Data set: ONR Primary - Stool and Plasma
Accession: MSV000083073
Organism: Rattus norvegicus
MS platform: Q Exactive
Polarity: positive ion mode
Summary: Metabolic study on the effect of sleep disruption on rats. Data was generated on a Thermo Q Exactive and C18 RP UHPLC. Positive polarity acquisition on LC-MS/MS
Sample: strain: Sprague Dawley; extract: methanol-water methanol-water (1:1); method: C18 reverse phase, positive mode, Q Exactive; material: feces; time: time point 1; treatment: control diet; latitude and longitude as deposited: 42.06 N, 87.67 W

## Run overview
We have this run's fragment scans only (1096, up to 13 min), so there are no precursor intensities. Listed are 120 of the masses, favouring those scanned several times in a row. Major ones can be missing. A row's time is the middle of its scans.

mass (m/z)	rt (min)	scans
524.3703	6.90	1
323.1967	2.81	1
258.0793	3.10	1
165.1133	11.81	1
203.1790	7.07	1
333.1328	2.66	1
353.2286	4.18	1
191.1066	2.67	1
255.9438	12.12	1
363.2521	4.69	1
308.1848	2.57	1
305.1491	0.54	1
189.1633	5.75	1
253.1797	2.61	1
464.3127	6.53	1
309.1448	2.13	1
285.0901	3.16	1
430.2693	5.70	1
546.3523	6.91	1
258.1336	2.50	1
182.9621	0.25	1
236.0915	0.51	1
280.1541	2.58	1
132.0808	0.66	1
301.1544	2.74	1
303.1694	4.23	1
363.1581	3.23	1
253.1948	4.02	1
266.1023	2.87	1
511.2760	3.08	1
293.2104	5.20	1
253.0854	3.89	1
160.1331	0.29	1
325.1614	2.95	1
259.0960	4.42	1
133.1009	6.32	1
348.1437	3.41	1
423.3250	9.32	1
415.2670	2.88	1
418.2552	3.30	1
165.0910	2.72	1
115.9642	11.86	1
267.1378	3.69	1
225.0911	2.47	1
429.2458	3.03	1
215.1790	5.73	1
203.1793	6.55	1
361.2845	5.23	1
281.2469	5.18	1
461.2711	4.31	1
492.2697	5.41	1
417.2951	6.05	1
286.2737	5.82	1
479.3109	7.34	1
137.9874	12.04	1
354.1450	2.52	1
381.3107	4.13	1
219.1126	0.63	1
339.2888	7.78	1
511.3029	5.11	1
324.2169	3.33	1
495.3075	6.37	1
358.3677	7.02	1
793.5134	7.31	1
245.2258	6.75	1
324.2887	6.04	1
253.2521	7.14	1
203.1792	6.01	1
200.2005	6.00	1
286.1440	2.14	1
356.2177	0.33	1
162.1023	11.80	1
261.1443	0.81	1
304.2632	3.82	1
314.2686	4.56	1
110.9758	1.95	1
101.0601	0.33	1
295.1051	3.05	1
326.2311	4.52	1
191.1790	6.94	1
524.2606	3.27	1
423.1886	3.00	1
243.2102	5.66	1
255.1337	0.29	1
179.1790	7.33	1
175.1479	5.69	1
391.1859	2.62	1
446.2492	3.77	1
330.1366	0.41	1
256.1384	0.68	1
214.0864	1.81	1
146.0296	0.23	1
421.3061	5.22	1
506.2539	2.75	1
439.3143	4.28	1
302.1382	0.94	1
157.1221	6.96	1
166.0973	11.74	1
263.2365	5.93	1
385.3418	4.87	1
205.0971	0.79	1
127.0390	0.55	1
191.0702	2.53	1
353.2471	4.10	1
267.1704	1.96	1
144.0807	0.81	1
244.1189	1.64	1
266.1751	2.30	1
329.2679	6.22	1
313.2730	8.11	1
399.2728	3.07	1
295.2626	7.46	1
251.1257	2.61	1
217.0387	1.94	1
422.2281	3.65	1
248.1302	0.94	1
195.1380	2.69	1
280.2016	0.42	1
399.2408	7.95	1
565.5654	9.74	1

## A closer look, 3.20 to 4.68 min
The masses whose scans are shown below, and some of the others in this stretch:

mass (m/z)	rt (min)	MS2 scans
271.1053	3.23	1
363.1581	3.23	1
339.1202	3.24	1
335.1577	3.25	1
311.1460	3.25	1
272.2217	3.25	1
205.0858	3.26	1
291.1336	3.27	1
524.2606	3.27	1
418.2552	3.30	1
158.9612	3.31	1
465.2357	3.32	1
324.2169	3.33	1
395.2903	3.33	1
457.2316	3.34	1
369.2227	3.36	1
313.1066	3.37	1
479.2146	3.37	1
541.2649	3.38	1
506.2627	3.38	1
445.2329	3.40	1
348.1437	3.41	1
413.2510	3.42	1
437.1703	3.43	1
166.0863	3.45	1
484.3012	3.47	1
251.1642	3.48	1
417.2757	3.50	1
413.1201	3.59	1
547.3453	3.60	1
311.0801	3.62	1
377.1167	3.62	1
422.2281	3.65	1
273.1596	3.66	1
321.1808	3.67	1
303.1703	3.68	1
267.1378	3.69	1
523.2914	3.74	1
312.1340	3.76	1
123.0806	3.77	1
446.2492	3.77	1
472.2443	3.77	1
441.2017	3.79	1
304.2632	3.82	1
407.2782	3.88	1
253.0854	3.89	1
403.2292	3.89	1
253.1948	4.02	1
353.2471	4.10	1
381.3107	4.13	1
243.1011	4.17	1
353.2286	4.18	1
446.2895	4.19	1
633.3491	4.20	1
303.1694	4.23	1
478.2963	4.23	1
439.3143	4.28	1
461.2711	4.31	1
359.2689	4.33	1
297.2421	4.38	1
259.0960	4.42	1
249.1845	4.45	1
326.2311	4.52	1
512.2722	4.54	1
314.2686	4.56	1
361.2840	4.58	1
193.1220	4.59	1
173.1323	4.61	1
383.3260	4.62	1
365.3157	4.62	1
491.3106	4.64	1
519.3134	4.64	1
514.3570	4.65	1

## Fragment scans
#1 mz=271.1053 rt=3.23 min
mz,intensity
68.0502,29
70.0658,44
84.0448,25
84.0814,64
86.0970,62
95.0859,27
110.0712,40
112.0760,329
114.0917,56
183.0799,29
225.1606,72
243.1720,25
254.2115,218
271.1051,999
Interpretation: Likely formula C13H16N2O3 ([M+Na]+, ion C13H16N2NaO3+). Another ion of the same compound would help confirm this. Confidence 0.82.
Peak formulas, by exact mass:
  68.0502: C4H6N+
  70.0658: C4H8N+
  84.0448: C4H6NO+ (loss of C9H10NNaO2)
  84.0814: C5H10N+ (loss of C8H6NNaO3)
  86.0970: C5H12N+ (loss of C8H4NNaO3)
  95.0859: C7H11+ (loss of C6H5N2NaO3)
  112.0760: C6H10NO+ (loss of C7H6NNaO2)
  114.0917: C6H12NO+ (loss of C7H4NNaO2)
  183.0799: C13H11O+
  271.1051: precursor

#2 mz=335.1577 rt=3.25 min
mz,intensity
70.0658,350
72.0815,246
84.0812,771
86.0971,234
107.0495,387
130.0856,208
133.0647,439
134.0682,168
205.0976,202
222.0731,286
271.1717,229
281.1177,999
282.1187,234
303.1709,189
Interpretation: Fragments with one fitting formula: 107.0495 C7H7O+, 86.0971 C5H12N+, 84.0812 C5H10N+, 70.0658 C4H8N+.

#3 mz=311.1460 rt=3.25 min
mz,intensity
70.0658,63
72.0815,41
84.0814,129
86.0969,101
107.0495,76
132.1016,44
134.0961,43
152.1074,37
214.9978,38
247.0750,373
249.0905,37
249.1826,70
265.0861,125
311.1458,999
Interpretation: Best ion formula, uncertain: C12H19N6O4+. Another ion of the same compound would help confirm this.

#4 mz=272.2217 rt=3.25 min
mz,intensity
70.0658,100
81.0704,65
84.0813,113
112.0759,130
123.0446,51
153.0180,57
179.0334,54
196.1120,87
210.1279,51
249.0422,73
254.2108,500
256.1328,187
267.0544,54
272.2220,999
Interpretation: Composition C15H30NO3+; not identified further.

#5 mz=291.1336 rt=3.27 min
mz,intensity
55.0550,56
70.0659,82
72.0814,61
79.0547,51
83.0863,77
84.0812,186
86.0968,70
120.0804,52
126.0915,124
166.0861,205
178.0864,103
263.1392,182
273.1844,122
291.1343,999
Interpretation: Best ion formula, uncertain: C15H19N2O4+. Confidence 0.82.
Peak formulas, by exact mass:
  55.0550: C4H7+
  70.0659: C4H8N+
  72.0814: C4H10N+
  79.0547: C6H7+
  83.0863: C6H11+
  84.0812: C5H10N+
  86.0968: C5H12N+
  120.0804: C8H10N+ (loss of C7H9NO4)
  126.0915: C7H12NO+ (loss of C8H7NO3)
  166.0861: C9H12NO2+ (loss of C6H7NO2)
  178.0864: C10H12NO2+ (loss of C5H7NO2)
  263.1392: C14H19N2O3+ (loss of CO)
  291.1343: precursor

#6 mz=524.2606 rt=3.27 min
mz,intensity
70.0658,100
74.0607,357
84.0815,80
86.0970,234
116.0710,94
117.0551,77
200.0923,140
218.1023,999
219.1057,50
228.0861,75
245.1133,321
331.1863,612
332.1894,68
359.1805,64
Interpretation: Fragments with one fitting formula: 117.0551 C5H9O3+, 116.0710 C5H10NO2+, 86.0970 C5H12N+, 84.0815 C5H10N+, 74.0607 C3H8NO+, 70.0658 C4H8N+.

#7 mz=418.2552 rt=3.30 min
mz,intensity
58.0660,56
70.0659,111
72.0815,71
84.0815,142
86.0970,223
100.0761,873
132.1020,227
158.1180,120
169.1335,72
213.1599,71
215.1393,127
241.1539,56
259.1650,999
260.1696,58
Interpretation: Best ion formula, uncertain: C19H36N3O7+. Confidence 0.58.
Peak formulas, by exact mass:
  58.0660: C3H8N+
  70.0659: C4H8N+
  72.0815: C4H10N+
  84.0815: C5H10N+
  86.0970: C5H12N+
  100.0761: C5H10NO+
  132.1020: C6H14NO2+
  158.1180: C8H16NO2+
  169.1335: C9H17N2O+
  213.1599: C11H21N2O2+
  215.1393: C10H19N2O3+
  259.1650: C12H23N2O4+ (loss of C7H13NO3)

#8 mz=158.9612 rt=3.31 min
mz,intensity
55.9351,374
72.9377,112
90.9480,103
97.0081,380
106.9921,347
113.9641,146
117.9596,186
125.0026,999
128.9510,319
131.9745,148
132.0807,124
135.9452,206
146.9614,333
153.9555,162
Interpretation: Likely inorganic or metal-containing ion. Confidence 0.80.

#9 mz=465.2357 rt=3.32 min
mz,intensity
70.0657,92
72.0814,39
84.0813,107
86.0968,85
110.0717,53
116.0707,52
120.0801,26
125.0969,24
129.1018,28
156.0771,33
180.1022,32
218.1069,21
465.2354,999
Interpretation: Likely formula C25H34N2O5 ([M+Na]+, ion C25H34N2NaO5+). Another ion of the same compound would help confirm this. Confidence 0.70.
Peak formulas, by exact mass:
  70.0657: C4H8N+
  72.0814: C4H10N+
  84.0813: C5H10N+
  86.0968: C5H12N+
  116.0707: C5H10NO2+
  120.0801: C8H10N+
  125.0969: C8H13O+
  129.1018: C6H13N2O+
  180.1022: C10H14NO2+
  465.2354: precursor

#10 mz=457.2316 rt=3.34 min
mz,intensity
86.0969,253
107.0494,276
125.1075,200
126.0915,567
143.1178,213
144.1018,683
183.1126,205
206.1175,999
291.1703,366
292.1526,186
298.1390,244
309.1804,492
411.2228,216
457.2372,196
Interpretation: Best ion formula, uncertain: C25H33N2O6+. Confidence 0.50.
Peak formulas, by exact mass:
  86.0969: C5H12N+
  107.0494: C7H7O+
  125.1075: C7H13N2+
  126.0915: C7H12NO+
  143.1178: C7H15N2O+
  144.1018: C7H14NO2+
  183.1126: C9H15N2O2+
  206.1175: C12H16NO2+
  291.1703: C16H23N2O3+ (loss of C9H10O3)
  309.1804: C16H25N2O4+ (loss of C9H8O2)
  457.2372: precursor
Ranked candidates for C25H32N2O6 [M+H]+:
  O=C(O)CCCN(CCCNC(=O)CCc1ccc(O)cc1)C(=O)CCc1ccc(O)cc1 (in silico) 0.12
  other 0.88

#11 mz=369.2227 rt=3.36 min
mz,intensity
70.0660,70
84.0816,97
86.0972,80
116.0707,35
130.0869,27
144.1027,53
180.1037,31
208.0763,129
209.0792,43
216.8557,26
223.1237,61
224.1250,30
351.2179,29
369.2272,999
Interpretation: Fragments with one fitting formula: 144.1027 C7H14NO2+, 130.0869 C6H12NO2+, 116.0707 C5H10NO2+.

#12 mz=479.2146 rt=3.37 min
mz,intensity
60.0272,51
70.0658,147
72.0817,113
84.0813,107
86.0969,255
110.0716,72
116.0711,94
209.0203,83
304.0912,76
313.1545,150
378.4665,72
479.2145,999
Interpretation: Fragments with one fitting formula: 116.0711 C5H10NO2+, 110.0716 C5H8N3+, 86.0969 C5H12N+, 84.0813 C5H10N+, 70.0658 C4H8N+. Tentative formulas, best first: C25H32N2NaO6+ 0.10.

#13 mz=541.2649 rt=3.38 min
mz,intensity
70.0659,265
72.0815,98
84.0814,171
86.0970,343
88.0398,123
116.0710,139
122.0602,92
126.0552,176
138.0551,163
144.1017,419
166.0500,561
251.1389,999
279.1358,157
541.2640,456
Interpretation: Fragments with one fitting formula: 138.0551 C7H8NO2+, 126.0552 C6H8NO2+, 122.0602 C7H8NO+, 116.0710 C5H10NO2+, 88.0398 C3H6NO2+, 86.0970 C5H12N+, 84.0814 C5H10N+.

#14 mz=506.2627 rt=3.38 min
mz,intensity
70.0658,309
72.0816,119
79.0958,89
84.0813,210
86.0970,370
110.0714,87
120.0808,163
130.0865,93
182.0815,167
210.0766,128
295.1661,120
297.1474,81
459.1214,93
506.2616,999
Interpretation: [M+Na]+ of C27H37N3O5; best candidate, uncertain: CC(=O)NCCCCN(CCCNC(=O)CCc1ccc(O)cc1)C(=O)CCc1ccc(O)cc1. Another ion of the same compound would help confirm this. Confidence 0.51.
Peak formulas, by exact mass:
  70.0658: C4H8N+
  72.0816: C4H10N+
  84.0813: C5H10N+
  86.0970: C5H12N+
  110.0714: C5H8N3+
  120.0808: C8H10N+
  130.0865: C6H12NO2+
  182.0815: C9H12NO3+
  210.0766: C10H12NO4+
  295.1661: C15H23N2O4+
  297.1474: C17H22NaO3+
  506.2616: precursor

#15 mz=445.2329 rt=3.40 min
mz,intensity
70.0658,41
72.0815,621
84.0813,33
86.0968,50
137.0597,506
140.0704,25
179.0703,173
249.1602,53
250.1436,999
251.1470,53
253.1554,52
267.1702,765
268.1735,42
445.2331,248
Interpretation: [M+H]+ of C24H32N2O6; best candidate, uncertain: JBIR-94, COc1cc(CCC(=O)NCCCCNC(=O)CCc2ccc(O)c(OC)c2)ccc1O. Confidence 0.70. Likely class: Phenols.
Peak formulas, by exact mass:
  70.0658: C4H8N+
  72.0815: C4H10N+
  86.0968: C5H12N+
  137.0597: C8H9O2+
  179.0703: C10H11O3+
  249.1602: C14H21N2O2+ (loss of C10H12O4)
  250.1436: C14H20NO3+ (loss of C10H13NO3)
  253.1554: C13H21N2O3+ (loss of C11H12O3)
  267.1702: C14H23N2O3+ (loss of C10H10O3)
  445.2331: precursor
Ranked candidates for C24H32N2O6 [M+H]+:
  JBIR-94, COc1cc(CCC(=O)NCCCCNC(=O)CCc2ccc(O)c(OC)c2)ccc1O 0.70
  other 0.30

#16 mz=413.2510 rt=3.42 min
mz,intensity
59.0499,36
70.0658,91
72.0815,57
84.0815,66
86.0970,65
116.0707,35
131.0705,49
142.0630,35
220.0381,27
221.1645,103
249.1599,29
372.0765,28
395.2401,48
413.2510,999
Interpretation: Fragments with one fitting formula: 131.0705 C6H11O3+, 116.0707 C5H10NO2+, 86.0970 C5H12N+, 84.0815 C5H10N+, 72.0815 C4H10N+, 70.0658 C4H8N+.

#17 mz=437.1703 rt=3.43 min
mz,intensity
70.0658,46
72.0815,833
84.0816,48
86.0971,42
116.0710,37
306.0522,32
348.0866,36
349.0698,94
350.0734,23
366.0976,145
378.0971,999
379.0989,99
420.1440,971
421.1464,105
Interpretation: Best ion formula, uncertain: C24H25N2O6+. Confidence 0.82.
Peak formulas, by exact mass:
  70.0658: C4H8N+
  72.0815: C4H10N+
  84.0816: C5H10N+
  86.0971: C5H12N+
  366.0976: C20H16NO6+ (loss of C4H9N)
  378.0971: C21H16NO6+ (loss of C3H9N)
  420.1440: C24H22NO6+ (loss of NH3)

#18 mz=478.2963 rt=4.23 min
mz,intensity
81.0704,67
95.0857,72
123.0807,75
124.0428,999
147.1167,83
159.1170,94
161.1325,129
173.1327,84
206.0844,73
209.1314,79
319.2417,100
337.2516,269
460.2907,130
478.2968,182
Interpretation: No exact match. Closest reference: taurohyocholic acid, CC(CCC(=O)NCCS(=O)(=O)O)C1CCC2C3C(O)C(O)C4CC(O)CCC4(C)C3CCC12C ([M+H-2H2O]+ 480.2778), shifted by -1.9793 (+CH2 -O). That gives C27H44NO4S+. The formula is firmer than the structure.
Peak formulas, by exact mass:
  81.0704: C6H9+
  95.0857: C7H11+
  123.0807: C8H11O+
  124.0428: C3H10NO2S+
  147.1167: C11H15+
  159.1170: C12H15+
  161.1325: C12H17+
  173.1327: C13H17+
  206.0844: C8H16NO3S+
  319.2417: C24H31+
  478.2968: precursor

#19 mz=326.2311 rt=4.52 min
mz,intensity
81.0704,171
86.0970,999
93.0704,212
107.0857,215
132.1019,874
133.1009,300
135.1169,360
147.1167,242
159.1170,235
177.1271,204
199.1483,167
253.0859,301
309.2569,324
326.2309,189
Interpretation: Composition C18H32NO4+; not identified further. Confidence 1.00.
Peak formulas, by exact mass:
  81.0704: C6H9+
  86.0970: C5H12N+
  93.0704: C7H9+
  107.0857: C8H11+
  132.1019: C6H14NO2+ (loss of C12H18O2)
  133.1009: C10H13+ (loss of C8H19NO4)
  135.1169: C10H15+ (loss of C8H17NO4)
  147.1167: C11H15+ (loss of C7H17NO4)
  159.1170: C12H15+
  177.1271: C12H17O+ (loss of C6H15NO3)
  199.1483: C15H19+
  326.2309: precursor
Ranked candidates for C18H31NO4 [M+H]+:
  N-<9,10-dihydrojasmonoyl>-(S)-isoleucine, CCCCCC1C(=O)CCC1CC(=O)NC(C(=O)O)C(C)CC 0.21
  other 0.79

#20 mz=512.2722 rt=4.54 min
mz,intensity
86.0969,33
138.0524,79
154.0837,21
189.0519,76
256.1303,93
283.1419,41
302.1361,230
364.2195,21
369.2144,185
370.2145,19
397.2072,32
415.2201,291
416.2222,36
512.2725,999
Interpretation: Likely formula C26H39N3O6 ([M+Na]+, ion C26H39N3NaO6+). Confidence 0.97. Likely class: Carboxylic acids and derivatives.
Peak formulas, by exact mass:
  86.0969: C5H12N+
  138.0524: C5H9NNaO2+
  154.0837: C6H13NNaO2+
  283.1419: C15H20N2NaO2+
  369.2144: C20H30N2NaO3+ (loss of C6H9NO3)
  415.2201: C21H32N2NaO5+ (loss of C5H7NO)
  512.2725: precursor

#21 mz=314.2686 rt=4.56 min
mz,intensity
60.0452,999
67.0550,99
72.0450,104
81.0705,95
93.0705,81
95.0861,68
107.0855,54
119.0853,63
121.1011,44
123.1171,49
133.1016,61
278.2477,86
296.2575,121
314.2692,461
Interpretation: Composition C18H36NO3+; not identified further. Confidence 1.00.
Peak formulas, by exact mass:
  60.0452: C2H6NO+
  67.0550: C5H7+
  72.0450: C3H6NO+
  81.0705: C6H9+
  93.0705: C7H9+
  95.0861: C7H11+
  107.0855: C8H11+
  119.0853: C9H11+
  121.1011: C9H13+
  123.1171: C9H15+ (loss of C9H21NO3)
  133.1016: C10H13+
  278.2477: C18H32NO+ (loss of 2 H2O)
  314.2692: precursor
Ranked candidates for C18H35NO3 [M+H]+:
  12-[5-hydroxy-6-(hydroxymethyl)piperidin-2-yl]dodecan-2-one, CC(=O)CCCCCCCCCCC1CCC(O)C(CO)N1 0.06
  Prosopinine, CCC(=O)CCCCCCCCCC1CCC(O)C(CO)N1 0.05
  12-[5-hydroxy-6-(hydroxymethyl)piperidin-2-yl]dodecan-6-one, CCCCCC(=O)CCCCCCC1CCC(O)C(CO)N1 0.04
  other 0.85

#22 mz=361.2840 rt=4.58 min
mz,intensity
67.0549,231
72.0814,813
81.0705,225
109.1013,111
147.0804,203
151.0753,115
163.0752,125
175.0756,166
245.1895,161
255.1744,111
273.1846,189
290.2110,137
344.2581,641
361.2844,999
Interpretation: Likely formula C22H36N2O2 ([M+H]+, ion C22H37N2O2+). Confidence 0.73.
Peak formulas, by exact mass:
  67.0549: C5H7+
  72.0814: C4H10N+
  81.0705: C6H9+
  109.1013: C8H13+
  147.0804: C10H11O+
  151.0753: C9H11O2+
  163.0752: C10H11O2+ (loss of C12H26N2)
  175.0756: C11H11O2+ (loss of C11H26N2)
  245.1895: C17H25O+ (loss of C5H12N2O)
  273.1846: C18H25O2+ (loss of C4H12N2)
  290.2110: C18H28NO2+ (loss of C4H9N)
  344.2581: C22H34NO2+ (loss of NH3)
  361.2844: precursor

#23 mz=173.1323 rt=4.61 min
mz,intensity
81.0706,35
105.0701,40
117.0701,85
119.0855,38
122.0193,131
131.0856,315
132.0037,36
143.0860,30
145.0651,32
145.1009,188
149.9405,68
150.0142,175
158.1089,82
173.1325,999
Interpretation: Composition C13H17+; not identified further. Confidence 0.95.
Peak formulas, by exact mass:
  81.0706: C6H9+ (loss of C7H8)
  105.0701: C8H9+ (loss of C5H8)
  117.0701: C9H9+ (loss of C4H8)
  119.0855: C9H11+ (loss of C4H6)
  131.0856: C10H11+ (loss of C3H6)
  143.0860: C11H11+ (loss of C2H6)
  145.1009: C11H13+ (loss of C2H4)
  158.1089: C12H14+•
  173.1325: precursor
Ranked candidates for C13H18O [M+H-H2O]+:
  1,4,4-trimethyl-2,3-dihydronaphthalen-1-ol, CC1(C)CCC(C)(O)c2ccccc21 0.08
  2-(5,6,7,8-tetrahydronaphthalen-2-yl)propan-2-ol, CC(C)(O)c1ccc2c(c1)CCCC2 0.04
  2-(5,6,7,8-tetrahydronaphthalen-1-yl)propan-2-ol, CC(C)(O)c1cccc2c1CCCC2 0.03
  other 0.85

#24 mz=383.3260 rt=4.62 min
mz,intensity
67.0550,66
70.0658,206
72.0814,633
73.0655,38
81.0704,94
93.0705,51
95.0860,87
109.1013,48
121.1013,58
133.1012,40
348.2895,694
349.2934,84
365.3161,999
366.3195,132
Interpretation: Likely formula C22H42N2O3 ([M+H]+, ion C22H43N2O3+). Confidence 0.97.
Peak formulas, by exact mass:
  67.0550: C5H7+
  70.0658: C4H8N+
  72.0814: C4H10N+
  81.0704: C6H9+
  93.0705: C7H9+
  95.0860: C7H11+
  109.1013: C8H13+
  121.1013: C9H13+
  133.1012: C10H13+
  348.2895: C22H38NO2+ (loss of H2O + NH3)
  365.3161: C22H41N2O2+ (loss of H2O)

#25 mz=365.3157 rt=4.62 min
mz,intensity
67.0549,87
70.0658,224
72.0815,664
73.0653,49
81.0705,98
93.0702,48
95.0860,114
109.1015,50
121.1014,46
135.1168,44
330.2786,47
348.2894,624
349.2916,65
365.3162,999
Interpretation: Appears at about the same time as scan 24, and together they fit one molecule, C22H42N2O3, as [M+H]+ there and [M+H-H2O]+ here. The ion is then C22H41N2O2+.
Peak formulas, by exact mass:
  67.0549: C5H7+
  70.0658: C4H8N+
  72.0815: C4H10N+
  73.0653: C4H9O+
  81.0705: C6H9+
  93.0702: C7H9+
  95.0860: C7H11+
  109.1015: C8H13+
  121.1014: C9H13+
  135.1168: C10H15+
  330.2786: C22H36NO+ (loss of H2O + NH3)
  348.2894: C22H38NO2+ (loss of NH3)
  365.3162: precursor

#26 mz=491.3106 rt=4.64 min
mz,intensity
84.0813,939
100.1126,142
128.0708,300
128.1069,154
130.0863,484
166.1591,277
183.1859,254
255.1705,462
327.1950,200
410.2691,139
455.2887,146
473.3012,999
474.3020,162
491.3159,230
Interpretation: Best ion formula, uncertain: C27H43N2O6+. Confidence 0.77.
Peak formulas, by exact mass:
  84.0813: C5H10N+
  100.1126: C6H14N+
  128.0708: C6H10NO2+
  128.1069: C7H14NO+
  130.0863: C6H12NO2+
  166.1591: C11H20N+
  183.1859: C11H23N2+
  255.1705: C13H23N2O3+
  327.1950: C21H27O3+ (loss of C6H16N2O3)
  410.2691: C26H36NO3+
  473.3012: C27H41N2O5+ (loss of H2O)
  491.3159: precursor

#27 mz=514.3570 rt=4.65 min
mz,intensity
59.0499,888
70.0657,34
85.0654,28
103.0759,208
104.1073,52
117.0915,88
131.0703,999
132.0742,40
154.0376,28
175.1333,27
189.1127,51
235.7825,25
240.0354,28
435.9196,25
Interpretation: Likely formula C24H48O10 ([M+NH4]+, ion C24H52NO10+). Confidence 0.98.
Peak formulas, by exact mass:
  59.0499: C3H7O+
  103.0759: C5H11O2+
  117.0915: C6H13O2+
  131.0703: C6H11O3+
  189.1127: C9H17O4+
Ranked candidates for C24H48O10 [M+NH4]+:
  CC(O)COC(C)COC(C)COC(C)COC(C)COC(C)COC(C)COC(C)C(=O)O (in silico) 0.16
  CC(O)COC(C)COC(C)COC(C)C(=O)OC(C)COC(C)COC(C)COC(C)CO 0.08
  CC(O)COC(C)COC(C)COC(C)COC(C)COC(C)COC(C)COCCC(=O)O 0.04
  other 0.72

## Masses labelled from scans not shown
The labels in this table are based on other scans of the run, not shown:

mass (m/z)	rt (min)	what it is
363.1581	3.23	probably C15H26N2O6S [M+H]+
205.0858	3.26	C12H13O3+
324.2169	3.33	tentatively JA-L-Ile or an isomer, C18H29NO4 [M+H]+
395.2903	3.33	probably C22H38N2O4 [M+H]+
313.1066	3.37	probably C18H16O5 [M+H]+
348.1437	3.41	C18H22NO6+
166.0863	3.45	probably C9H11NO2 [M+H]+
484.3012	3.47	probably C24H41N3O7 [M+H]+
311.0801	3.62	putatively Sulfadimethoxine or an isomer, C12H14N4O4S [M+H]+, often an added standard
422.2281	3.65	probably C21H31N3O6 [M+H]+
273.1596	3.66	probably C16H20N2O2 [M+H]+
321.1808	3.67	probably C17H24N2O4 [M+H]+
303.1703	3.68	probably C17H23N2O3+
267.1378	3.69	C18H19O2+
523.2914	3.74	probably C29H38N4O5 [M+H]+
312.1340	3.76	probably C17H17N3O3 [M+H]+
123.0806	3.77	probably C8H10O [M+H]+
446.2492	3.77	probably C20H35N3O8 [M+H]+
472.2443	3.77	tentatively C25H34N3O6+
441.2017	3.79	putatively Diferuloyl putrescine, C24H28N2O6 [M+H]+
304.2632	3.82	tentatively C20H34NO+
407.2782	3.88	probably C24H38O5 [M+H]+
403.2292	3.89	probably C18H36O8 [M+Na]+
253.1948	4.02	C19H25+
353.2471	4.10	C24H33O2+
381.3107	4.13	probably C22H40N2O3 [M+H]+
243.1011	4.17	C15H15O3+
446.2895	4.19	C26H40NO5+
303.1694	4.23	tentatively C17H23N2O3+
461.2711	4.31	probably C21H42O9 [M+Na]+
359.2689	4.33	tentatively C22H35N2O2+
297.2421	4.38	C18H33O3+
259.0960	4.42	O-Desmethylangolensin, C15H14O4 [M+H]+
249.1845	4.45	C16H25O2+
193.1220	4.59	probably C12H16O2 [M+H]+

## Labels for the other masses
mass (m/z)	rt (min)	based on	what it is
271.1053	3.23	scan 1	probably C13H16N2O3 [M+Na]+
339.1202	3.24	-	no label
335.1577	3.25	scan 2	no label
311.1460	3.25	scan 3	tentatively C12H19N6O4+
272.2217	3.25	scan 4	probably C15H30NO3+
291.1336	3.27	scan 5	tentatively C15H19N2O4+
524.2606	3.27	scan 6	no label
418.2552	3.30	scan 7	tentatively C19H36N3O7+
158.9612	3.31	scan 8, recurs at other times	probably an inorganic or metal-containing ion (perhaps background, or a peak's tail)
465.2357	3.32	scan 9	probably C25H34N2O5 [M+Na]+
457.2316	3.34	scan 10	tentatively C25H33N2O6+
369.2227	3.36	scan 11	no label
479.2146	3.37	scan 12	no label
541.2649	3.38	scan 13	no label
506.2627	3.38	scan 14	tentatively CC(=O)NCCCCN(CCCNC(=O)CCc1ccc(O)cc1)C(=O)CCc1ccc(O)cc1, C27H37N3O5 [M+Na]+
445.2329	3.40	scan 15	tentatively JBIR-94, C24H32N2O6 [M+H]+
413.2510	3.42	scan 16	no label
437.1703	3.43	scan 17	tentatively C24H25N2O6+
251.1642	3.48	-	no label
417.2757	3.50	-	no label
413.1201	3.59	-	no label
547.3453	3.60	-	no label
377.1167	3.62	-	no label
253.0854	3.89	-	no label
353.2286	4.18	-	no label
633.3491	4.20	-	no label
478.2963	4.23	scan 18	C27H44NO4S+
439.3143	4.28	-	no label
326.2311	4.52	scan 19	C18H32NO4+
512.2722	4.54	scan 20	probably C26H39N3O6 [M+Na]+
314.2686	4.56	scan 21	C18H36NO3+
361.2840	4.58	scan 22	probably C22H36N2O2 [M+H]+
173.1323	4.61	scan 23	C13H17+
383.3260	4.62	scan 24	probably C22H42N2O3 [M+H]+
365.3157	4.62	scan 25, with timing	probably [M+H-H2O]+ of the molecule that gives 383.3260 (C22H42N2O3)
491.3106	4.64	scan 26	tentatively C27H43N2O6+
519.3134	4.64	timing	probably [M+Na]+ of the molecule that gives 514.3570 (C24H48O10)
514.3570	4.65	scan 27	probably C24H48O10 [M+NH4]+

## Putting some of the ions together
- At 4.62 min, 2 masses probably come from one molecule, C22H42N2O3: 383.3260 [M+H]+ and 365.3157 [M+H-H2O]+.
- At 4.65 min, 2 masses probably come from one molecule, C24H48O10: 514.3570 [M+NH4]+ and 519.3134 [M+Na]+.